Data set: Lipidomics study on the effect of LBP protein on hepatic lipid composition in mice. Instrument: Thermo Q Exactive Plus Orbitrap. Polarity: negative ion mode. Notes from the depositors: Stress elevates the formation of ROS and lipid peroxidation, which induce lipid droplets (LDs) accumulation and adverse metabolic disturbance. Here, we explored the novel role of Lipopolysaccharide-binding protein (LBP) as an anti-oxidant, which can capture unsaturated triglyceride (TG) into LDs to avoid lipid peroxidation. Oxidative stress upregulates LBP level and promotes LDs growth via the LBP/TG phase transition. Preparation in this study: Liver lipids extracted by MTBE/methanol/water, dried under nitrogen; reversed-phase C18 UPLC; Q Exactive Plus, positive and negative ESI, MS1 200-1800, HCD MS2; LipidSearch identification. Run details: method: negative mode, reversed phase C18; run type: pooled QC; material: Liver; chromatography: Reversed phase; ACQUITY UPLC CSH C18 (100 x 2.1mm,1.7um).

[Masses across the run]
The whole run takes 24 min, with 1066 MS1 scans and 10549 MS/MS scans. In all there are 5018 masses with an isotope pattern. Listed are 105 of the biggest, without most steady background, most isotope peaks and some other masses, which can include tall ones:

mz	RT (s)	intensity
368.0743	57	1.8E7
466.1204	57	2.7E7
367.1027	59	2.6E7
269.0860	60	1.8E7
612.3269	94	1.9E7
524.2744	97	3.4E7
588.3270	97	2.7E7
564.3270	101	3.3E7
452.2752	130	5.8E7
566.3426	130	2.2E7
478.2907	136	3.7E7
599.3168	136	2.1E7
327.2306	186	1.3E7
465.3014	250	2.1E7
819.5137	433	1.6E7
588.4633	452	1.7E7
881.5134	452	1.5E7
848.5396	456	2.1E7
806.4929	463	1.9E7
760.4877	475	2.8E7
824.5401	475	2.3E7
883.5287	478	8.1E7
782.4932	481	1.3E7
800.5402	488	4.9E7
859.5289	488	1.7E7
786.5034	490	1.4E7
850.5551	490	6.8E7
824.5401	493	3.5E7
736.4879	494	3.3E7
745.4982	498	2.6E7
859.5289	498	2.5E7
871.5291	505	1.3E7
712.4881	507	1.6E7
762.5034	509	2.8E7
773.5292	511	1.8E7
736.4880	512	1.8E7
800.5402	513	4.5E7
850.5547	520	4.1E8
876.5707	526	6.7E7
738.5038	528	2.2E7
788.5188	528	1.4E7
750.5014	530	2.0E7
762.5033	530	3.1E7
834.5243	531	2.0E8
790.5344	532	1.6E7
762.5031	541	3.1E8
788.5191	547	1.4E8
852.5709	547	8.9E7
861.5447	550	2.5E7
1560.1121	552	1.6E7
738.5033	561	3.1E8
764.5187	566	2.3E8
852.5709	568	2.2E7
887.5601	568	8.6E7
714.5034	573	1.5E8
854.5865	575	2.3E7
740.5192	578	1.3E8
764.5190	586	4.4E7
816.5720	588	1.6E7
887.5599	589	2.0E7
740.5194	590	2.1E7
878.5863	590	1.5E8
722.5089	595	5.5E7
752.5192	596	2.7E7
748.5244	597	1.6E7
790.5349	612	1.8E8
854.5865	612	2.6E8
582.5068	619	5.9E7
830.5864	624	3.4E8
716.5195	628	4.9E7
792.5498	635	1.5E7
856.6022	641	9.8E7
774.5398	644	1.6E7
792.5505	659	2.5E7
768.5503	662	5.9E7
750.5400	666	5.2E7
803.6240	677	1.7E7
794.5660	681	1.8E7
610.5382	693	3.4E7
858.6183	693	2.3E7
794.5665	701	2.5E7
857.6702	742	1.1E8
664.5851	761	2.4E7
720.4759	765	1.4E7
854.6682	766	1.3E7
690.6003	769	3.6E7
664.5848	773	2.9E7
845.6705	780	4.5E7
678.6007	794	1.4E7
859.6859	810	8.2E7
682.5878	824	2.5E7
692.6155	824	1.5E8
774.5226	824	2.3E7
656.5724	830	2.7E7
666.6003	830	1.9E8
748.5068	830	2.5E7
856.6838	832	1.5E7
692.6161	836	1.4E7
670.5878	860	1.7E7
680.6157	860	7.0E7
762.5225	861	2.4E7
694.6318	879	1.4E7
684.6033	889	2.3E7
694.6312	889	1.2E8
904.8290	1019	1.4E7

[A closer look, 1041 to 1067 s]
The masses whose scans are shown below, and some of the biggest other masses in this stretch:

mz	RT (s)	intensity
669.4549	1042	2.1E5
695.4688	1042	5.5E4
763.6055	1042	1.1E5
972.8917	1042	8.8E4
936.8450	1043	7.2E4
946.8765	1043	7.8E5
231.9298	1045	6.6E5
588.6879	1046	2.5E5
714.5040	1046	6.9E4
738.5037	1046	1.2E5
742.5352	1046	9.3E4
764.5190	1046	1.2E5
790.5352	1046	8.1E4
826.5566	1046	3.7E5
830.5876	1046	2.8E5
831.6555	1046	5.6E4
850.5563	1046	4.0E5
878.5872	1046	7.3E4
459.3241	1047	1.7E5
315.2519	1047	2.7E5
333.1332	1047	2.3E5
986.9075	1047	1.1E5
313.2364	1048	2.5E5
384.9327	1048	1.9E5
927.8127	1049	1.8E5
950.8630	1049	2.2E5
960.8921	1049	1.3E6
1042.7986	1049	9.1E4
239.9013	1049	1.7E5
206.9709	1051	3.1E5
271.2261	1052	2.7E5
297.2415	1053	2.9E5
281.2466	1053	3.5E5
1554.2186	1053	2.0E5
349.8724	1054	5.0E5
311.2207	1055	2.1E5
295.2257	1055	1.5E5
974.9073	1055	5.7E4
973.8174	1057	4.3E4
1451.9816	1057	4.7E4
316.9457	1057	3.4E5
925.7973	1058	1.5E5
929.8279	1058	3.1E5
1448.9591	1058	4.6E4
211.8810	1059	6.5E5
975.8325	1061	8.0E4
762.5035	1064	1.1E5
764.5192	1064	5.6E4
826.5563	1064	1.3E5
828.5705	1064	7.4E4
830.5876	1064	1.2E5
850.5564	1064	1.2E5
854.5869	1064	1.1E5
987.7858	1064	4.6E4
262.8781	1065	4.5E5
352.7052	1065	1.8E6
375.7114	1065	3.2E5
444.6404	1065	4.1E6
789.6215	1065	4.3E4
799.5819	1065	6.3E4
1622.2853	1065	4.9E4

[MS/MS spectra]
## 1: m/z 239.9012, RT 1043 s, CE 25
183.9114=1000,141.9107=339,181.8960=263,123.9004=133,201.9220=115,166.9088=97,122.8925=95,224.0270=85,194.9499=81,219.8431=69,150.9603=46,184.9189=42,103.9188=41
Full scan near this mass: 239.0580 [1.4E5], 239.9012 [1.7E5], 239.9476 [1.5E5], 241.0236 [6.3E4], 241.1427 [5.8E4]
Reads as inorganic or metal-containing ion. The spectrum may be mixed.

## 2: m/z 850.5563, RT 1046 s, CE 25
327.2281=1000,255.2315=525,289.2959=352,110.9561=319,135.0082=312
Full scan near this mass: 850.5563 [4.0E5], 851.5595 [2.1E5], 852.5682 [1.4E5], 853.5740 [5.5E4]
Tentatively the lipid PC 38:6 (C46H80NO8P, [M+HCOO]-).
Peaks:
- 255.2315 C16H31O2-
- 327.2281 C15H36O5P-

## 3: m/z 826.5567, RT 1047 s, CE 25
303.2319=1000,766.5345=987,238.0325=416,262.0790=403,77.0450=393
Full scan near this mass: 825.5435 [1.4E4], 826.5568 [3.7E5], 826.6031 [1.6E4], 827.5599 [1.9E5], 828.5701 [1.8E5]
Probably PE 38:4, C43H78NO8P, as [M+CH3COO]-.
Peaks:
- 238.0325 C3H13NO9P-
- 766.5345 C43H77NO8P- (loss of C2H4O2)

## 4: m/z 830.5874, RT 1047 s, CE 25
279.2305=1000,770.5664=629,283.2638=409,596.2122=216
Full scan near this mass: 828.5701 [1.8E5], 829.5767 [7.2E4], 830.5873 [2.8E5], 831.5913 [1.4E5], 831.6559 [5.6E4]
Probably PC 36:2, C44H84NO8P, as [M+HCOO]-.
Peaks:
- 279.2305 C18H31O2-
- 770.5664 C43H81NO8P- (loss of C2H4O2)

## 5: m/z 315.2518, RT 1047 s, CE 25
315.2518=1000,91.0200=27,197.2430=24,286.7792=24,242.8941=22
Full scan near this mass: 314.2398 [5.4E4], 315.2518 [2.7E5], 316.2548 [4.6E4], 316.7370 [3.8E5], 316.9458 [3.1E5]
Tentative composition C18H35O4-.

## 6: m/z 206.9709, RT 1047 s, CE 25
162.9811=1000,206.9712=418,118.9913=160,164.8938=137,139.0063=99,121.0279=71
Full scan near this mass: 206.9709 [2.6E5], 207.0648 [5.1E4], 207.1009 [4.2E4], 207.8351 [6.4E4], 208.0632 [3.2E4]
Reads as inorganic or metal-containing ion. A better scan would help confirm this.

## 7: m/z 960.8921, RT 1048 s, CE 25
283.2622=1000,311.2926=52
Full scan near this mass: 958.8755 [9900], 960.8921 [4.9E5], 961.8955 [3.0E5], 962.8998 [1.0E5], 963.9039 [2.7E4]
Tentative composition C61H118NO6-. A better scan would help confirm this.
Peaks:
- 283.2622 C18H35O2-
- 311.2926 C20H39O2-

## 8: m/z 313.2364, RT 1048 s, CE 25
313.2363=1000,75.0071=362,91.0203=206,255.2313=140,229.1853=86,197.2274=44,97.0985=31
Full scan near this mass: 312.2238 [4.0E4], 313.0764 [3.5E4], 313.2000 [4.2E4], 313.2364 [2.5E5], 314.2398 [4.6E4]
Tentative composition C18H33O4-. A better scan would help confirm this.

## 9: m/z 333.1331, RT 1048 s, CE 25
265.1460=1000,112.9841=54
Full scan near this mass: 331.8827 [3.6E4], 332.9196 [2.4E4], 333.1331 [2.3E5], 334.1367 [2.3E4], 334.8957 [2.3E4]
Tentatively Dodecyl sulfate, CCCCCCCCCCCCOS(=O)(=O)O or a related isomer (C12H26O4S, [M-H+HCOONa]-). Another ion of the same compound would help confirm this.
Peaks:
- 112.9841 C2H2NaO4-
- 265.1460 C12H25O4S- (loss of CHNaO2)

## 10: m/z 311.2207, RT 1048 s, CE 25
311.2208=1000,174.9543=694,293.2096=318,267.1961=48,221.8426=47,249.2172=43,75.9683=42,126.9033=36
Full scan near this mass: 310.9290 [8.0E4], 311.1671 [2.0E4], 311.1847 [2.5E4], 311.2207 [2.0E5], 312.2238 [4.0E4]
Tentative composition C18H31O4-.

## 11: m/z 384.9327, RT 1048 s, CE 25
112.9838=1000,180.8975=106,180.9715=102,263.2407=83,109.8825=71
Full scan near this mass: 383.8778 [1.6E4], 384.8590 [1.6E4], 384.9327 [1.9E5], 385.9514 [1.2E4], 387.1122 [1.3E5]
Reads as inorganic or metal-containing ion.

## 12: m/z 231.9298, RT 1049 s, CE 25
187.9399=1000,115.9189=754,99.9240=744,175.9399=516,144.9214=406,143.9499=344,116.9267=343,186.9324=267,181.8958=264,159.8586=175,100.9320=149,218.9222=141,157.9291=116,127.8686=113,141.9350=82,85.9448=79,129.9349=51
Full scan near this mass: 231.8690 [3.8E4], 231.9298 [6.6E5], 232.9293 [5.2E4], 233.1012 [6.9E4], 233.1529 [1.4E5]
Reads as inorganic or metal-containing ion.

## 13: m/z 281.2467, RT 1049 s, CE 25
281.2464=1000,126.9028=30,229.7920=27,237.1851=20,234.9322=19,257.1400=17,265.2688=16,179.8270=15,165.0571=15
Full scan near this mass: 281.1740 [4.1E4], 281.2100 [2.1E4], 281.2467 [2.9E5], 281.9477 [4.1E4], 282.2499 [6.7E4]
Tentative composition C18H33O2-.

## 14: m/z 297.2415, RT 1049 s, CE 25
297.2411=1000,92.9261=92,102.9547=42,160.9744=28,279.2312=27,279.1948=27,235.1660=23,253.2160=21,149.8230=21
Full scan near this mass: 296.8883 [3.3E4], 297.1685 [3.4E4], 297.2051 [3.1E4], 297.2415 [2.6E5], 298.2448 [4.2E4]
Reads as inorganic or metal-containing ion.

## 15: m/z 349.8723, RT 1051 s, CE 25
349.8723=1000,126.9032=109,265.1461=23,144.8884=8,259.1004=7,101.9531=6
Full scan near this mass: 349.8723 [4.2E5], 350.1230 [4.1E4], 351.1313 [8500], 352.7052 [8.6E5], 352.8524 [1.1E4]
Reads as inorganic or metal-containing ion.

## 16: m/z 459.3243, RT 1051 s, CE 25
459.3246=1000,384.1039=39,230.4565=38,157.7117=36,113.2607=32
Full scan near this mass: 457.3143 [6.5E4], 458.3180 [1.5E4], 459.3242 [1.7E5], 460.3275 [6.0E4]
Tentative composition C32H43O2-. Another ion of the same compound would help confirm this.

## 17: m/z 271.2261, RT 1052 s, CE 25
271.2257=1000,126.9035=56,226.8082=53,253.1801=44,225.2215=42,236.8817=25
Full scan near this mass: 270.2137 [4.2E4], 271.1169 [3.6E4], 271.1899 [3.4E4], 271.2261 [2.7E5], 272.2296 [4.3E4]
The ion is C16H31O3-.

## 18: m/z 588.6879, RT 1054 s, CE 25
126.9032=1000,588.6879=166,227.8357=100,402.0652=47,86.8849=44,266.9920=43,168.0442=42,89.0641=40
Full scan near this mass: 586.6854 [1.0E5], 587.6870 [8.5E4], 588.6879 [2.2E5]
Reads as inorganic or metal-containing ion.

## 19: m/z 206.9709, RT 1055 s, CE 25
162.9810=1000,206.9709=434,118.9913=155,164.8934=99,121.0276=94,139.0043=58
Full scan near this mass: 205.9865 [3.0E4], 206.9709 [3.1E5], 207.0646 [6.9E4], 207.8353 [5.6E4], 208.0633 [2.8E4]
Reads as inorganic or metal-containing ion. A better scan would help confirm this.

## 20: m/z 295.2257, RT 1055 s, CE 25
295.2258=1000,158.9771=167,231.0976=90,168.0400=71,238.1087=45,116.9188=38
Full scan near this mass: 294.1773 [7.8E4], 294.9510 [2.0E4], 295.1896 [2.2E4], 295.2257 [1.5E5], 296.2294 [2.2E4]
Tentative composition C18H31O3-.

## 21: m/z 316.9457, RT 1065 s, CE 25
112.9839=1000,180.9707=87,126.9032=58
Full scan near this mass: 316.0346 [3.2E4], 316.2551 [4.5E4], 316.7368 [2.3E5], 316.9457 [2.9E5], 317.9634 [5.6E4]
Probably not a sample metabolite as such: salt cluster ion, C5HO6F6Na2-. The spectrum may be mixed.

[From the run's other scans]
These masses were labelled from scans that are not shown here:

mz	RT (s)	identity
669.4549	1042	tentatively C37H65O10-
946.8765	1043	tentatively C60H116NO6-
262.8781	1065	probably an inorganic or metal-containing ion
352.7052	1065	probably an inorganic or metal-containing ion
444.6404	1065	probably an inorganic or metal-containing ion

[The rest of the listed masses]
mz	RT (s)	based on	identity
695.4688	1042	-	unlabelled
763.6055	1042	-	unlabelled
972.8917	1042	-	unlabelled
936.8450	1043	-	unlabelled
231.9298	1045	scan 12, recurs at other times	probably an inorganic or metal-containing ion (perhaps background, or a peak's tail)
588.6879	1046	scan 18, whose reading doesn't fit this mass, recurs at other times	unlabelled (perhaps background, or a peak's tail)
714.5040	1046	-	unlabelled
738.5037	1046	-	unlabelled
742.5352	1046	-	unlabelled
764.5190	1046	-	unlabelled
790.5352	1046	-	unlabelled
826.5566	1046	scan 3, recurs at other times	likely PE 38:4, C43H78NO8P [M+CH3COO]- (perhaps background, or a peak's tail)
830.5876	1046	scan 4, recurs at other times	likely PC 36:2, C44H84NO8P [M+HCOO]- (perhaps background, or a peak's tail)
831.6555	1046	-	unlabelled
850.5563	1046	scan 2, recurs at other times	tentatively PC 38:6, C46H80NO8P [M+HCOO]- (perhaps background, or a peak's tail)
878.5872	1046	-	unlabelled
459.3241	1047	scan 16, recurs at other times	tentatively C32H43O2- (perhaps background, or a peak's tail)
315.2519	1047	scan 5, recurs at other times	tentatively C18H35O4- (perhaps background, or a peak's tail)
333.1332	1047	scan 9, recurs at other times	tentatively Dodecyl sulfate or an isomer, C12H26O4S [M-H+HCOONa]-, usually a lab contaminant (perhaps background, or a peak's tail)
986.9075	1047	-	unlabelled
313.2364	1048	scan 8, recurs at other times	tentatively C18H33O4- (perhaps background, or a peak's tail)
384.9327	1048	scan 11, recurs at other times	probably an inorganic or metal-containing ion (perhaps background, or a peak's tail)
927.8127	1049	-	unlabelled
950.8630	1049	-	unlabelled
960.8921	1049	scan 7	tentatively C61H118NO6-
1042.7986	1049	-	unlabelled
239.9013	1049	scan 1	probably an inorganic or metal-containing ion
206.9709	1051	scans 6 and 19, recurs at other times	probably an inorganic or metal-containing ion (perhaps background, or a peak's tail)
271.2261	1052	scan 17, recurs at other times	probably C16H31O3- (perhaps background, or a peak's tail)
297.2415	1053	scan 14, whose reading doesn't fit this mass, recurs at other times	unlabelled (perhaps background, or a peak's tail)
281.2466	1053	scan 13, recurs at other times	tentatively C18H33O2- (perhaps background, or a peak's tail)
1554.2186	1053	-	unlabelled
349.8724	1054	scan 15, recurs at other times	probably an inorganic or metal-containing ion (perhaps background, or a peak's tail)
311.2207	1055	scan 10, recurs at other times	tentatively C18H31O4- (perhaps background, or a peak's tail)
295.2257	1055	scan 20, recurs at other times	tentatively C18H31O3- (perhaps background, or a peak's tail)
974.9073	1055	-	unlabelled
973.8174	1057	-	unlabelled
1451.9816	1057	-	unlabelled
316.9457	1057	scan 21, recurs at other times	probably a salt cluster ion (perhaps background, or a peak's tail)
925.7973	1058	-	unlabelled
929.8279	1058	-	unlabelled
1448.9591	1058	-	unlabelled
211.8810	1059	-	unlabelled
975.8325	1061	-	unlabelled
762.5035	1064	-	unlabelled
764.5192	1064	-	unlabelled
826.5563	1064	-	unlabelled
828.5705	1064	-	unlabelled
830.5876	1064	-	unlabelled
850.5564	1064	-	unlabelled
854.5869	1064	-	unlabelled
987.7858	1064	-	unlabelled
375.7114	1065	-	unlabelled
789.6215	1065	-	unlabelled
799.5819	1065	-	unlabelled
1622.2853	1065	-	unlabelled